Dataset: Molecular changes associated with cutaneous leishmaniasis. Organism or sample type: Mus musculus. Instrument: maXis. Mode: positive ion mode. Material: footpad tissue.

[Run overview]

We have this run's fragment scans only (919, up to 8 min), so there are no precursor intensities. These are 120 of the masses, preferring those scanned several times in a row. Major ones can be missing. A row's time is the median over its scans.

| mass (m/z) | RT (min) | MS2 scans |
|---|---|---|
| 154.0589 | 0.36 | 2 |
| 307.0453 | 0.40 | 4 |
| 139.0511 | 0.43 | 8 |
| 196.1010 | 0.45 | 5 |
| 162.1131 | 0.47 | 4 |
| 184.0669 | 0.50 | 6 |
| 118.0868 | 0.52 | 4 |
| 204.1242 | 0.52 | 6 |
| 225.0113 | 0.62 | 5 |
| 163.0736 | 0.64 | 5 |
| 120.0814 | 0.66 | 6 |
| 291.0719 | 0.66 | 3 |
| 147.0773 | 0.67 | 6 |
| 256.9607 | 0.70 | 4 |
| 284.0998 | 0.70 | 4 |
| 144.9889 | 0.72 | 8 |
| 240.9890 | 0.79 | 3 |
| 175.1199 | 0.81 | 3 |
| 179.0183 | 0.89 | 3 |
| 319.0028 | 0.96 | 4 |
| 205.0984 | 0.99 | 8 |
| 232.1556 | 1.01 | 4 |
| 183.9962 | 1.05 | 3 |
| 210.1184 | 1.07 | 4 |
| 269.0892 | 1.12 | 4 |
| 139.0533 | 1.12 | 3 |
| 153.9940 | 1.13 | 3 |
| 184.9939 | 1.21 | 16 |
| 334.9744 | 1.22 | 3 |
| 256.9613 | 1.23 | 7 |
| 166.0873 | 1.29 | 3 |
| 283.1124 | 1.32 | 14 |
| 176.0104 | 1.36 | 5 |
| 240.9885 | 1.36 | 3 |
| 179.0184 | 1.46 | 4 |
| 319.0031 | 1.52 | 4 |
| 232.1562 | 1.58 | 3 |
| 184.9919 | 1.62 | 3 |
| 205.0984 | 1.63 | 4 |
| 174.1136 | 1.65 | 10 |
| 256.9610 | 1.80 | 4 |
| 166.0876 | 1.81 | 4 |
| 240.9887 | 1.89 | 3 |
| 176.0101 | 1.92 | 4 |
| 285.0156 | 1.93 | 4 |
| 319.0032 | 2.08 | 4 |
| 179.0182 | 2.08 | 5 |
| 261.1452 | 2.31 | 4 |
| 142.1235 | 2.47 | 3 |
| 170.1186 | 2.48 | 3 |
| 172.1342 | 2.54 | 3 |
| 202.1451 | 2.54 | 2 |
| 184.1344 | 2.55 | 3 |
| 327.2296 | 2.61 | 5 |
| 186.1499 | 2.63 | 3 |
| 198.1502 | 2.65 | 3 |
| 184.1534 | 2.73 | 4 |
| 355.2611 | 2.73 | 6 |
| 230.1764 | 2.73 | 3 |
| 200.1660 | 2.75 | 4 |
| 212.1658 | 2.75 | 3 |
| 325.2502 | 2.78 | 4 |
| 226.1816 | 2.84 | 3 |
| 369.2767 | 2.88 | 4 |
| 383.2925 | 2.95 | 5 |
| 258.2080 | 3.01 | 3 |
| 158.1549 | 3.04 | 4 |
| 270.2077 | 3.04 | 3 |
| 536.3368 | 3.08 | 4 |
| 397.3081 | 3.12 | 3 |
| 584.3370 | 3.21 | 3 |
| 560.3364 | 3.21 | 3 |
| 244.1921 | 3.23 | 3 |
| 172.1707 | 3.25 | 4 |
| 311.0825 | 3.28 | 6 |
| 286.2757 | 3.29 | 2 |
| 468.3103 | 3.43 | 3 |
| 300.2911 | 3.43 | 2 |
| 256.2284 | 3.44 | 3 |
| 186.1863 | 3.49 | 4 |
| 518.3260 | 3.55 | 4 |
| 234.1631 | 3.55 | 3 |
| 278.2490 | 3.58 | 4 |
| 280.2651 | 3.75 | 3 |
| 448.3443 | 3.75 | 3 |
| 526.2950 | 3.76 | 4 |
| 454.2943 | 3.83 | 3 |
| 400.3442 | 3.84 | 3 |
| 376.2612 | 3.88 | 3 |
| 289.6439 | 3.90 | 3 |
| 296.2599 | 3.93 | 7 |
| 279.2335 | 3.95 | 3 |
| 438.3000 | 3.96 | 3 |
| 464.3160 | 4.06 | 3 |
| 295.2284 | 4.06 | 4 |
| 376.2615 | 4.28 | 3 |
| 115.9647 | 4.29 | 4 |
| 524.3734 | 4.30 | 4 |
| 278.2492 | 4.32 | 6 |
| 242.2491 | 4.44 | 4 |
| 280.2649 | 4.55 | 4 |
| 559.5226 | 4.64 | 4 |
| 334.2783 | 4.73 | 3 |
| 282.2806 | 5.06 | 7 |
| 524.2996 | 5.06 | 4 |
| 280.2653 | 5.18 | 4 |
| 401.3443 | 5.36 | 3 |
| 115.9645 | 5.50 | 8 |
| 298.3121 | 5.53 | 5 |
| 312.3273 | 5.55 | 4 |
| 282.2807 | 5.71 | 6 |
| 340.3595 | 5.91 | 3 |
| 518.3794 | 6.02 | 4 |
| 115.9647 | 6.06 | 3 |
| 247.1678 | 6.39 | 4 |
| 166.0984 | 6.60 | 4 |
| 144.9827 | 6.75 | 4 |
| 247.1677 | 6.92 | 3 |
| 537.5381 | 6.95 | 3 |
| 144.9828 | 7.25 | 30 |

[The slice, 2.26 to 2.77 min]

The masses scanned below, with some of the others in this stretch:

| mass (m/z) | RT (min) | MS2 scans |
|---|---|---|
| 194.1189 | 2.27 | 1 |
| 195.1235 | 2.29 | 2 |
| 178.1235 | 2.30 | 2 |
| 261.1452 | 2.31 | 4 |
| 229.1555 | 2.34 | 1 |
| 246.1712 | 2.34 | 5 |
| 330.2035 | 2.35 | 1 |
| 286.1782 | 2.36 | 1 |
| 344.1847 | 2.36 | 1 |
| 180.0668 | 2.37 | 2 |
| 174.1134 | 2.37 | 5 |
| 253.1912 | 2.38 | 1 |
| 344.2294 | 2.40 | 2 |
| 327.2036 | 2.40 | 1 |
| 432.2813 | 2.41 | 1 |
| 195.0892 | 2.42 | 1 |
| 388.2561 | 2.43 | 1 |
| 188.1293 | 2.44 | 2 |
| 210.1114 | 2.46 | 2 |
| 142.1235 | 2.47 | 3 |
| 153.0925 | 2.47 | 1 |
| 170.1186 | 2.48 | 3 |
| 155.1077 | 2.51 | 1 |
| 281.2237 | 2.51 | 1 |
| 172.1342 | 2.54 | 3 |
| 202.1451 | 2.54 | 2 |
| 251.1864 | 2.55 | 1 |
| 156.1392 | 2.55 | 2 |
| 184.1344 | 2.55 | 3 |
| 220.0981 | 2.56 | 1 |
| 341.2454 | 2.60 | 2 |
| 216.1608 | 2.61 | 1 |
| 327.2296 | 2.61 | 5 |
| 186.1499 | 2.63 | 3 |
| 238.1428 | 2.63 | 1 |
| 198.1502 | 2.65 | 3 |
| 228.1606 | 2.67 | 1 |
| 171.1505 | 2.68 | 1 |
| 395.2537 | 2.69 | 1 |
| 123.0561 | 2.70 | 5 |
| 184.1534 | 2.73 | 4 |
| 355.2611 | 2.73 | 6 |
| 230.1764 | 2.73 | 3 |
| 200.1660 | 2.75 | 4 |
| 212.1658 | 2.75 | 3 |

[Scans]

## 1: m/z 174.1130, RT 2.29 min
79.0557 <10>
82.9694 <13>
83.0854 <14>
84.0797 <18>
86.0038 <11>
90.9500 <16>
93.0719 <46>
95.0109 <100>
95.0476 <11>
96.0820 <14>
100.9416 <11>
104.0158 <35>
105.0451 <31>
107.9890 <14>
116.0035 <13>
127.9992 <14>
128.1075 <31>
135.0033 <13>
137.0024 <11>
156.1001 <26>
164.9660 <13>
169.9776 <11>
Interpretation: Ion C8H16NO3+, likely [M+H]+ of C8H15NO3; structure open. Much of the strong signal is not assigned to this ion.

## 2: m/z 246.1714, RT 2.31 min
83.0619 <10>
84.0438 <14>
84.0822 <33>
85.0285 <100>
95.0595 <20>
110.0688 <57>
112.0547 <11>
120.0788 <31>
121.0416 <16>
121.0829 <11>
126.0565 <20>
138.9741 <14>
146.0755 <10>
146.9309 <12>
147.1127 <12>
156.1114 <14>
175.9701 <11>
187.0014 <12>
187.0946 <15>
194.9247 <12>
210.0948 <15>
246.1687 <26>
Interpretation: Ion formula probably C12H24NO4+. This scan alone may not settle the call. Much of the strong signal is not assigned to this ion.

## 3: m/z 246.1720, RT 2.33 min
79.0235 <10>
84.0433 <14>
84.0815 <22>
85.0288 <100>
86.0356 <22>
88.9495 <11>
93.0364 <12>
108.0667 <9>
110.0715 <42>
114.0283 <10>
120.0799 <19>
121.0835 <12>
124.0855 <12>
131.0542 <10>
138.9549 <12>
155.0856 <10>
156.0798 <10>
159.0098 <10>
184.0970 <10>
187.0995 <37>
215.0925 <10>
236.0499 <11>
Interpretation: Ion formula probably C12H24NO4+. This scan alone may not settle the call. Confidence 0.88.
Assigned peaks:
- 84.0433 C4H6NO+
- 84.0815 C5H10N+
- 85.0288 C4H5O2+
- 108.0667 C3H10NO3+
- 120.0799 C8H10N+
- 184.0970 C9H14NO3+

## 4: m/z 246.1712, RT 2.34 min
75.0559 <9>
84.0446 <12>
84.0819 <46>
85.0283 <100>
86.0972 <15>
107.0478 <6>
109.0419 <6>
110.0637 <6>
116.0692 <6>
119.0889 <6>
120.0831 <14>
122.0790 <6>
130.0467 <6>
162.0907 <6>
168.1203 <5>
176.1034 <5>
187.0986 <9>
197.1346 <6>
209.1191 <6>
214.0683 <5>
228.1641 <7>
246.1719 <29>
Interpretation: Ion formula probably C12H24NO4+. Confidence 0.88.
Assigned peaks:
- 84.0446 C4H6NO+
- 84.0819 C5H10N+
- 85.0283 C4H5O2+
- 86.0972 C5H12N+
- 107.0478 C7H7O+
- 116.0692 C5H10NO2+
- 162.0907 C10H12NO+
- 246.1719 C12H24NO4+ (precursor)

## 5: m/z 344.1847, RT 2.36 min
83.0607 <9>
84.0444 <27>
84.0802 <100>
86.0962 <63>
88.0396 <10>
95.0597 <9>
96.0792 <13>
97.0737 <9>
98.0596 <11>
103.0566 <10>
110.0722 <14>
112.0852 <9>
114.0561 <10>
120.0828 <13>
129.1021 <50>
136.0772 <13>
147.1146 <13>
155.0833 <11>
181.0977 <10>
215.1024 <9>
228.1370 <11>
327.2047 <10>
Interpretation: Small ions: 114.0561 C5H8NO2+, 88.0396 C3H6NO2+, 86.0962 C5H12N+, 84.0802 C5H10N+. No confident formula. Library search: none.

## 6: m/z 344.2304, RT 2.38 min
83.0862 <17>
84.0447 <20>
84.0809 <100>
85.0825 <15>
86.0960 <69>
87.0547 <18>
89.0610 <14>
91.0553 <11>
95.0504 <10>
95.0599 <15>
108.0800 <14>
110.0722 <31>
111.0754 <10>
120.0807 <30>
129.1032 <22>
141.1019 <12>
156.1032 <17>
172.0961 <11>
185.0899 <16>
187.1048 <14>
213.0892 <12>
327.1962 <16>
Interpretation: Ion formula probably C14H34NO8+. This scan alone may not settle the call. Confidence 0.85.
Assigned peaks:
- 83.0862 C6H11+
- 89.0610 C4H9O2+
- 91.0553 C7H7+
- 95.0504 C6H7O+
- 156.1032 C8H14NO2+
- 172.0961 C8H14NO3+

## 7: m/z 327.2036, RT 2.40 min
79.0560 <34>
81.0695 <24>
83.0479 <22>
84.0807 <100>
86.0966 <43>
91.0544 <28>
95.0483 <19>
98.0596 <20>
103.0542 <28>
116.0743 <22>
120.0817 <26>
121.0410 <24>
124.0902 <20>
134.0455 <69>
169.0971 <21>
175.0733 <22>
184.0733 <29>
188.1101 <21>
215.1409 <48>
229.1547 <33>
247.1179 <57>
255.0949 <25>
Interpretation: Small ions: 86.0966 C5H12N+, 84.0807 C5H10N+, 79.0560 C6H7+. No confident formula. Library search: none.

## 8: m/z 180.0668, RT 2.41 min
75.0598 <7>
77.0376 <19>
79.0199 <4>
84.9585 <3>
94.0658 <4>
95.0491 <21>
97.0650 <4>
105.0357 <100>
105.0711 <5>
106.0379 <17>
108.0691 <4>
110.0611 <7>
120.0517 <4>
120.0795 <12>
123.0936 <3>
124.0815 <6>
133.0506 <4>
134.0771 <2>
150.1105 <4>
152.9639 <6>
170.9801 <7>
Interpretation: Ion C9H10NO3+, likely [M+H]+ of C9H9NO3; structure open. Much of the strong signal is not assigned to this ion.

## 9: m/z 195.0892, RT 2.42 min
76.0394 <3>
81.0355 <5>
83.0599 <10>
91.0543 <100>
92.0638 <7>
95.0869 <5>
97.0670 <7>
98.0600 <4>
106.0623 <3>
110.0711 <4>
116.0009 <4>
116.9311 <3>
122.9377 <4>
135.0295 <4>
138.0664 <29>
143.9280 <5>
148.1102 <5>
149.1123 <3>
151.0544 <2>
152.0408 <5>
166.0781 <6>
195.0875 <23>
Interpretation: Candidate ion formulas, none certain: C8H11N4O2+, score 0.18. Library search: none.

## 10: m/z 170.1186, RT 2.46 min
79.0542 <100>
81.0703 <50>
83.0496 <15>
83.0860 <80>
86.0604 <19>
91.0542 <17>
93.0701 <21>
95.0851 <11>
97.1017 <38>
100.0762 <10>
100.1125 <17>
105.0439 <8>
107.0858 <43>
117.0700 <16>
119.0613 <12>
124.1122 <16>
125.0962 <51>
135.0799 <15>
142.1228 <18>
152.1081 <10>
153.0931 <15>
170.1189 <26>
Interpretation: Ion C9H16NO2+, likely [M+H]+ of C9H15NO2; structure open. Confidence 0.79.
Assigned peaks:
- 79.0542 C6H7+ (C3H9NO2 lost)
- 81.0703 C6H9+ (C3H7NO2 lost)
- 83.0496 C5H7O+ (C4H9NO lost)
- 83.0860 C6H11+ (C3H5NO2 lost)
- 86.0604 C4H8NO+ (C5H8O lost)
- 91.0542 C7H7+
- 93.0701 C7H9+ (C2H7NO2 lost)
- 95.0851 C7H11+ (C2H5NO2 lost)
- 97.1017 C7H13+ (C2H3NO2 lost)
- 100.0762 C5H10NO+ (C4H6O lost)
- 100.1125 C6H14N+ (C3H2O2 lost)
- 107.0858 C8H11+ (CH5NO2 lost)
- 117.0700 C9H9+ (2 H2O + NH3 lost)
- 124.1122 C8H14N+ (CH2O2 lost)
- 125.0962 C8H13O+ (CH3NO lost)
- 135.0799 C9H11O+ (H2O + NH3 lost)
- 142.1228 C8H16NO+ (CO lost)
- 152.1081 C9H14NO+ (H2O lost)
- 170.1189 C9H16NO2+ (precursor)

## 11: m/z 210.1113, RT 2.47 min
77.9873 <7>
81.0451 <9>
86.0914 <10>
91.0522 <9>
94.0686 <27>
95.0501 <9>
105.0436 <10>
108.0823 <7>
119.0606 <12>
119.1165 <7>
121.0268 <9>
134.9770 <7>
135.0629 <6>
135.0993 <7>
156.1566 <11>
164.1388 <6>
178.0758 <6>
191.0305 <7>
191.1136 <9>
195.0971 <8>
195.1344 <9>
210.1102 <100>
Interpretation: The ion is C9H17NNaO3+. Another ion of the same compound would help confirm this.

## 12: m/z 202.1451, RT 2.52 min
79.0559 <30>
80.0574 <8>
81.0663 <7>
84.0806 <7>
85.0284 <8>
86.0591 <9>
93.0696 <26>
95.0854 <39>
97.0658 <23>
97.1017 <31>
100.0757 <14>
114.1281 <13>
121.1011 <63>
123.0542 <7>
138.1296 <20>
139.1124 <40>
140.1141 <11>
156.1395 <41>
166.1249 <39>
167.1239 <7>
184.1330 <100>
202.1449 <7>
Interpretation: Ion C10H20NO3+, likely [M+H]+ of C10H19NO3; structure open. This scan alone may not settle the call. Confidence 0.91.
Possible structures for C10H19NO3 [M+H]+ (probability):
- 0.36 10-amino-10-oxodecanoic acid, NC(=O)CCCCCCCCC(=O)O
- 0.64 other
Assigned peaks:
- 79.0559 C6H7+
- 84.0806 C5H10N+
- 85.0284 C4H5O2+
- 86.0591 C4H8NO+
- 93.0696 C7H9+
- 95.0854 C7H11+
- 97.0658 C6H9O+
- 97.1017 C7H13+
- 100.0757 C5H10NO+
- 114.1281 C7H16N+ (C3H4O3 lost)
- 121.1011 C9H13+
- 139.1124 C9H15O+ (CH5NO2 lost)
- 156.1395 C9H18NO+ (CH2O2 lost)
- 184.1330 C10H18NO2+ (H2O lost)
- 202.1449 C10H20NO3+ (precursor)

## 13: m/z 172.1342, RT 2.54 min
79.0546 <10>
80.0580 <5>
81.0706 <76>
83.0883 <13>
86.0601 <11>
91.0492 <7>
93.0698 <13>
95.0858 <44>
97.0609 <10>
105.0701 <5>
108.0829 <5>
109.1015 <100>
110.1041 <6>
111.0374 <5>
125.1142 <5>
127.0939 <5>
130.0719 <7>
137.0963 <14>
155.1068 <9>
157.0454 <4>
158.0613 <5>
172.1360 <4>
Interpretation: Ion C9H18NO2+, likely [M+NH4]+ of C9H14O2; structure open. This scan alone may not settle the call. Confidence 0.89.
Assigned peaks:
- 79.0546 C6H7+
- 81.0706 C6H9+ (C3H9NO2 lost)
- 93.0698 C7H9+
- 95.0858 C7H11+ (C2H7NO2 lost)
- 105.0701 C8H9+
- 109.1015 C8H13+ (CH5NO2 lost)
- 137.0963 C9H13O+ (H2O + NH3 lost)
- 155.1068 C9H15O2+ (NH3 lost)

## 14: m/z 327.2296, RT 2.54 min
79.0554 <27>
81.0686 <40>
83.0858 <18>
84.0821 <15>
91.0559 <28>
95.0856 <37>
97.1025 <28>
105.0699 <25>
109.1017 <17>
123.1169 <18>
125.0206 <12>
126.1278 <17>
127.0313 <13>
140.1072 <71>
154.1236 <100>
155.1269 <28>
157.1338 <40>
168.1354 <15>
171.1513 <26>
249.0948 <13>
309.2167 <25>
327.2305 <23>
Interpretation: Ion formula probably C17H31N2O4+. Confidence 0.77.
Assigned peaks:
- 79.0554 C6H7+
- 81.0686 C6H9+
- 83.0858 C6H11+
- 84.0821 C5H10N+
- 91.0559 C7H7+
- 95.0856 C7H11+
- 97.1025 C7H13+
- 105.0699 C8H9+
- 109.1017 C8H13+
- 123.1169 C9H15+
- 126.1278 C8H16N+
- 140.1072 C8H14NO+
- 154.1236 C9H16NO+
- 157.1338 C8H17N2O+
- 309.2167 C17H29N2O3+ (H2O lost)
- 327.2305 C17H31N2O4+ (precursor)

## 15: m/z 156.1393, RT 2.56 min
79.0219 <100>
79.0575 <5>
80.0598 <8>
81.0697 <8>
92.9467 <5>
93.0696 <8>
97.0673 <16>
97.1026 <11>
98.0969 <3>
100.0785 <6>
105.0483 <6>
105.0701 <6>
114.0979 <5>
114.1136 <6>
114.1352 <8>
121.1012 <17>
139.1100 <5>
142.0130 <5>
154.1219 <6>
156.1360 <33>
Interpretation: The ion is C9H18NO+. This scan alone may not settle the call. Much of the strong signal is not assigned to this ion.

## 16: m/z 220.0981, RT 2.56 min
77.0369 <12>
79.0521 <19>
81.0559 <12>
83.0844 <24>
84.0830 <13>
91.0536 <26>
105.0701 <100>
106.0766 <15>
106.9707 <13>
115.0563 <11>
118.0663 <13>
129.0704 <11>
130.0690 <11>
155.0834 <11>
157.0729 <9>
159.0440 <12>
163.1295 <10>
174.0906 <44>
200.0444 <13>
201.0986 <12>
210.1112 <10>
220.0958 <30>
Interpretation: Ion formula probably C12H14NO3+. Confidence 0.87.
Assigned peaks:
- 77.0369 C6H5+
- 83.0844 C6H11+
- 91.0536 C7H7+
- 105.0701 C8H9+
- 118.0663 C8H8N+
- 129.0704 C10H9+ (C2H5NO3 lost)
- 159.0440 C10H7O2+ (C2H7NO lost)
- 174.0906 C11H12NO+ (CH2O2 lost)
- 220.0958 C12H14NO3+ (precursor)

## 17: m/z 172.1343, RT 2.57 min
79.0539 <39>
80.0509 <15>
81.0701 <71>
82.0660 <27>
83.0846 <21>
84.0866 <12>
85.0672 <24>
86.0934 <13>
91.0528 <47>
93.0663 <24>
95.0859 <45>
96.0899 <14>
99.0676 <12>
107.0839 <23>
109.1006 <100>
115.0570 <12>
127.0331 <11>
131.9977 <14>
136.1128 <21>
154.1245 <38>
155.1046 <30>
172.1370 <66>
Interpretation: Neutral losses: H2O to 154.1245, 2 H2O to 136.1128, C3H9NO2 to 81.0701. Candidate ion formulas, none certain: C9H18NO2+, score 0.86. Top candidate: [M+H]+ of C9H17NO2. Under C9H18NO2+: assigned product ions: 155.1046 C9H15O2+, 136.1128 C9H14N+, 109.1006 C8H13+, 107.0839 C8H11+, 95.0859 C7H11+, 91.0528 C7H7+, 83.0846 C6H11+, 82.0660 C5H8N+, 81.0701 C6H9+, 80.0509 C5H6N+, 79.0539 C6H7+. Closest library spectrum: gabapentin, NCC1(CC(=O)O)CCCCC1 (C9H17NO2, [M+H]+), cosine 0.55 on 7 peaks; too weak to name it.

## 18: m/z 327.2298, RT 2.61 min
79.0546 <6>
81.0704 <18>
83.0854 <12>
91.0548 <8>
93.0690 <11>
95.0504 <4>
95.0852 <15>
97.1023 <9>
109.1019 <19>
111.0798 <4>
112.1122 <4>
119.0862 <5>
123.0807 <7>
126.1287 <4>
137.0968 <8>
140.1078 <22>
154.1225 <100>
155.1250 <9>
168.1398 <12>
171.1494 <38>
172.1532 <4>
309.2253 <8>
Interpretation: Ion formula probably C17H31N2O4+. Confidence 0.77.
Assigned peaks:
- 79.0546 C6H7+
- 81.0704 C6H9+
- 83.0854 C6H11+
- 91.0548 C7H7+
- 93.0690 C7H9+
- 95.0504 C6H7O+
- 95.0852 C7H11+
- 97.1023 C7H13+
- 109.1019 C8H13+
- 111.0798 C7H11O+
- 112.1122 C7H14N+
- 119.0862 C9H11+
- 123.0807 C8H11O+
- 137.0968 C9H13O+
- 140.1078 C8H14NO+
- 154.1225 C9H16NO+
- 168.1398 C10H18NO+
- 171.1494 C9H19N2O+

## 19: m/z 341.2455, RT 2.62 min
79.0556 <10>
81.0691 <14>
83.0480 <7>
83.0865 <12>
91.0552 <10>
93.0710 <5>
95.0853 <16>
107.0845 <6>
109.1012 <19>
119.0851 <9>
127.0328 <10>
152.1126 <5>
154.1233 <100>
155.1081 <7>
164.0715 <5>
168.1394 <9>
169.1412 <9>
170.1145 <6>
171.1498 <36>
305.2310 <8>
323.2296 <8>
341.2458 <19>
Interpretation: Ion C18H33N2O4+, likely [M+H]+ of C18H32N2O4; structure open. Confidence 0.83.
Assigned peaks:
- 79.0556 C6H7+
- 81.0691 C6H9+
- 83.0480 C5H7O+
- 83.0865 C6H11+
- 91.0552 C7H7+
- 93.0710 C7H9+
- 95.0853 C7H11+
- 107.0845 C8H11+
- 109.1012 C8H13+
- 119.0851 C9H11+
- 154.1233 C9H16NO+
- 155.1081 C9H15O2+
- 164.0715 C9H10NO2+
- 168.1394 C10H18NO+
- 171.1498 C9H19N2O+
- 323.2296 C18H31N2O3+ (H2O lost)
- 341.2458 C18H33N2O4+ (precursor)

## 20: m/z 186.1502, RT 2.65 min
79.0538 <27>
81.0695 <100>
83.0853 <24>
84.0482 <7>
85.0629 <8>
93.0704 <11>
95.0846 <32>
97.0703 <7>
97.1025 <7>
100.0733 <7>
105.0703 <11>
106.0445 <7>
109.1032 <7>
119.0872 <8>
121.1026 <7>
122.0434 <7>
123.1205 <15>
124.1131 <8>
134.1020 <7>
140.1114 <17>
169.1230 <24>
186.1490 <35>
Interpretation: The ion is C10H20NO2+. Confidence 1.00.
Possible structures for C10H19NO2 [M+H]+ (probability):
- 0.26 Atagabalin, CC1CC(CN)(CC(=O)O)CC1C
- 0.74 other
Assigned peaks:
- 79.0538 C6H7+
- 81.0695 C6H9+
- 83.0853 C6H11+
- 85.0629 C5H9O+
- 93.0704 C7H9+
- 95.0846 C7H11+ (C3H9NO2 lost)
- 97.1025 C7H13+ (C3H7NO2 lost)
- 105.0703 C8H9+
- 119.0872 C9H11+
- 121.1026 C9H13+
- 169.1230 C10H17O2+ (NH3 lost)
- 186.1490 C10H20NO2+ (precursor)

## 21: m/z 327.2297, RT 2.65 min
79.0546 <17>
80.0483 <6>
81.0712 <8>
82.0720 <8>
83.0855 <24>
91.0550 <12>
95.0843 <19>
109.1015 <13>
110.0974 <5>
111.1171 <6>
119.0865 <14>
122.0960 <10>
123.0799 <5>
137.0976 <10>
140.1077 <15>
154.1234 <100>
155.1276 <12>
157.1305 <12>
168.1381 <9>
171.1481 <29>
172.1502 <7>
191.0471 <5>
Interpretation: Ion formula probably C17H31N2O4+. Confidence 0.77.
Assigned peaks:
- 79.0546 C6H7+
- 80.0483 C5H6N+
- 81.0712 C6H9+
- 83.0855 C6H11+
- 91.0550 C7H7+
- 95.0843 C7H11+
- 109.1015 C8H13+
- 110.0974 C7H12N+
- 111.1171 C8H15+
- 119.0865 C9H11+
- 122.0960 C8H12N+
- 123.0799 C8H11O+
- 137.0976 C9H13O+
- 140.1077 C8H14NO+
- 154.1234 C9H16NO+
- 168.1381 C10H18NO+
- 171.1481 C9H19N2O+

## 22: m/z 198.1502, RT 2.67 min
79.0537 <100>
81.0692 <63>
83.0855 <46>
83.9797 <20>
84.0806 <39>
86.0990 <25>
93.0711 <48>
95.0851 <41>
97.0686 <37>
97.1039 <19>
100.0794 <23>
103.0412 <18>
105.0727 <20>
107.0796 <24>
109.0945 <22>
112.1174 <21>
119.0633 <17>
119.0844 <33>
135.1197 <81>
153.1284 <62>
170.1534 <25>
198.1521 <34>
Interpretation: Ion formula probably C11H20NO2+. Confidence 0.83.
Assigned peaks:
- 79.0537 C6H7+
- 81.0692 C6H9+
- 83.0855 C6H11+
- 84.0806 C5H10N+
- 93.0711 C7H9+
- 95.0851 C7H11+
- 119.0844 C9H11+
- 153.1284 C10H17O+ (CH3NO lost)
- 170.1534 C10H20NO+ (CO lost)

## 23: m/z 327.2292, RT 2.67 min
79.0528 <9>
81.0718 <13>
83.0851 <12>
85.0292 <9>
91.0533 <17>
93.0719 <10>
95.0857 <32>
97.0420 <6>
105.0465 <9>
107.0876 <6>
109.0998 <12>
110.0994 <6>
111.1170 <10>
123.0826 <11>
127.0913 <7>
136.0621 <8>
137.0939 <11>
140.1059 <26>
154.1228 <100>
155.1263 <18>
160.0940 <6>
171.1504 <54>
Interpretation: Ion formula probably C17H31N2O4+. Confidence 0.77.
Assigned peaks:
- 79.0528 C6H7+
- 83.0851 C6H11+
- 85.0292 C4H5O2+
- 91.0533 C7H7+
- 95.0857 C7H11+
- 109.0998 C8H13+
- 111.1170 C8H15+
- 140.1059 C8H14NO+
- 154.1228 C9H16NO+
- 171.1504 C9H19N2O+

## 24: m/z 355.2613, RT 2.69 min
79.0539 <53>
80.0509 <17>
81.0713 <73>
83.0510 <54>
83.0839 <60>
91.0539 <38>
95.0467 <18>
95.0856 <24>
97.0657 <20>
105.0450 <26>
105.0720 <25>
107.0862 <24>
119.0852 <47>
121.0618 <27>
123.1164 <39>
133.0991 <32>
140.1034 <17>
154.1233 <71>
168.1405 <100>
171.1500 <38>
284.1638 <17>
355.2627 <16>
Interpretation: The ion is C19H35N2O4+. Confidence 0.99.
Assigned peaks:
- 79.0539 C6H7+
- 80.0509 C5H6N+
- 81.0713 C6H9+
- 83.0839 C6H11+
- 91.0539 C7H7+
- 95.0856 C7H11+
- 97.0657 C6H9O+
- 105.0450 C6H5N2+
- 107.0862 C8H11+
- 119.0852 C9H11+
- 121.0618 C3H9N2O3+
- 123.1164 C9H15+
- 133.0991 C10H13+
- 154.1233 C9H16NO+
- 171.1500 C9H19N2O+
- 355.2627 C19H35N2O4+ (precursor)

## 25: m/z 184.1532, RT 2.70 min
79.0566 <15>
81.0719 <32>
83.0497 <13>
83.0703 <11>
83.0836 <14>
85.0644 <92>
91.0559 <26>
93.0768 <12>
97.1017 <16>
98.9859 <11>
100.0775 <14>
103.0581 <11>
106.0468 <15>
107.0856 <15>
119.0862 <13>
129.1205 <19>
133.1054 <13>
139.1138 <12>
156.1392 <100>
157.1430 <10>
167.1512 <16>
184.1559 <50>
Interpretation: No confident formula. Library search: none.

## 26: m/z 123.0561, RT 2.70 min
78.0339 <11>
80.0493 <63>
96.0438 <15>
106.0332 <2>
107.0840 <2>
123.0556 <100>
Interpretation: Likely Nicotinamide, NC(=O)c1cccnc1 (C6H6N2O, [M+H]+). Confidence 0.90.
Possible structures for C6H6N2O [M+H]+ (probability):
- 0.90 Nicotinamide, NC(=O)c1cccnc1
- 0.10 other
Assigned peaks:
- 78.0339 C5H4N+ (CH3NO lost)
- 80.0493 C5H6N+ (HNCO lost)
- 96.0438 C5H6NO+ (HCN lost)
- 123.0556 C6H7N2O+ (precursor)

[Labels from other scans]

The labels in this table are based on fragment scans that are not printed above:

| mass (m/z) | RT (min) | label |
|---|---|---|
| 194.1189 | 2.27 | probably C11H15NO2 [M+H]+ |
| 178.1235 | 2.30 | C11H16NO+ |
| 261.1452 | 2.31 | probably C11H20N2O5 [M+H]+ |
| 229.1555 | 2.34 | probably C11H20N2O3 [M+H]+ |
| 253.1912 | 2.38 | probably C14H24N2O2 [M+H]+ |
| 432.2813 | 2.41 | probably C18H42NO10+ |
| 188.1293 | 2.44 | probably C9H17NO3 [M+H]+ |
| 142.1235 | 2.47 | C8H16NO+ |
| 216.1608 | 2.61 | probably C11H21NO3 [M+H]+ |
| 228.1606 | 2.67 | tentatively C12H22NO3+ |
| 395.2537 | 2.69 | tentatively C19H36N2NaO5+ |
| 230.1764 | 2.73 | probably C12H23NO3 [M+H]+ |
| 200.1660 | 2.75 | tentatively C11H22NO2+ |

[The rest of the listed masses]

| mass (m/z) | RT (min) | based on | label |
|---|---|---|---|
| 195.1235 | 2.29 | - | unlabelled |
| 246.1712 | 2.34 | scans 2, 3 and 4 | tentatively C12H24NO4+ (the spectrum may be mixed) |
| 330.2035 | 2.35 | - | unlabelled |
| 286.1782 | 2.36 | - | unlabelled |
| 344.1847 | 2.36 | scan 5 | unlabelled |
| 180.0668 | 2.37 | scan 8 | probably C9H9NO3 [M+H]+ (the spectrum may be mixed) |
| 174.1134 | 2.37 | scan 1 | probably C8H15NO3 [M+H]+ (the spectrum may be mixed) |
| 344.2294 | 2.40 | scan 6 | tentatively C14H34NO8+ |
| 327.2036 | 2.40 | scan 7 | unlabelled |
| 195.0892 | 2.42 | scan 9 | unlabelled |
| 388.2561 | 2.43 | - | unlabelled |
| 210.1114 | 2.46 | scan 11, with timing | probably [M+Na]+ of the molecule that gives 188.1293 (C9H17NO3) |
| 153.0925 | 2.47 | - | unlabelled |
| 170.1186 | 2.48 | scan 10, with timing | probably [M+H-H2O]+ of the molecule that gives 188.1293 (C9H17NO3) |
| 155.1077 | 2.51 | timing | probably [M+H]+ of the molecule that gives 172.1342 (C9H14O2) |
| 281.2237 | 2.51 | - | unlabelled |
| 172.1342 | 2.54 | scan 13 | probably C9H14O2 [M+NH4]+ |
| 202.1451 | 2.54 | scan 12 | probably C10H19NO3 [M+H]+ |
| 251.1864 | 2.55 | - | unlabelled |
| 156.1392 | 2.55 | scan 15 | probably C9H18NO+ (the spectrum may be mixed) |
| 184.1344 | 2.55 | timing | probably [M+H-H2O]+ of the molecule that gives 202.1451 (C10H19NO3) |
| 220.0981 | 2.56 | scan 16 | tentatively C12H14NO3+ |
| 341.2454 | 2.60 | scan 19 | probably C18H32N2O4 [M+H]+ |
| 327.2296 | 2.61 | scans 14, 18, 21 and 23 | tentatively C17H31N2O4+ |
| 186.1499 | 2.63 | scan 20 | C10H20NO2+ |
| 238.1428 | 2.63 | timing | probably [M+Na]+ of the molecule that gives 216.1608 (C11H21NO3) |
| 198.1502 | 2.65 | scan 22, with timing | probably [M+H-H2O]+ of the molecule that gives 216.1608 (C11H21NO3) |
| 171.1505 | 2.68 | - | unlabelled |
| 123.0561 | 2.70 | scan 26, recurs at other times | likely Nicotinamide, C6H6N2O [M+H]+ (perhaps background, or a peak's tail) |
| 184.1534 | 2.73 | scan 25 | unlabelled |
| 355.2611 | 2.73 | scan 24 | C19H35N2O4+ |
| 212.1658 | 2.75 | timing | probably [M+H-H2O]+ of the molecule that gives 230.1764 (C12H23NO3) |

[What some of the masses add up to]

- At 2.44 min, 3 masses probably come from one molecule, C9H17NO3: 188.1293 [M+H]+, 210.1114 [M+Na]+ and 170.1186 [M+H-H2O]+.
- At 2.54 min, 2 masses probably come from one molecule, C9H14O2: 172.1342 [M+NH4]+ and 155.1077 [M+H]+.
- At 2.54 min, 2 masses probably come from one molecule, C10H19NO3: 202.1451 [M+H]+ and 184.1344 [M+H-H2O]+.
- At 2.61 min, 3 masses probably come from one molecule, C11H21NO3: 216.1608 [M+H]+, 238.1428 [M+Na]+ and 198.1502 [M+H-H2O]+.
- At 2.73 min, 2 masses probably come from one molecule, C12H23NO3: 230.1764 [M+H]+ and 212.1658 [M+H-H2O]+.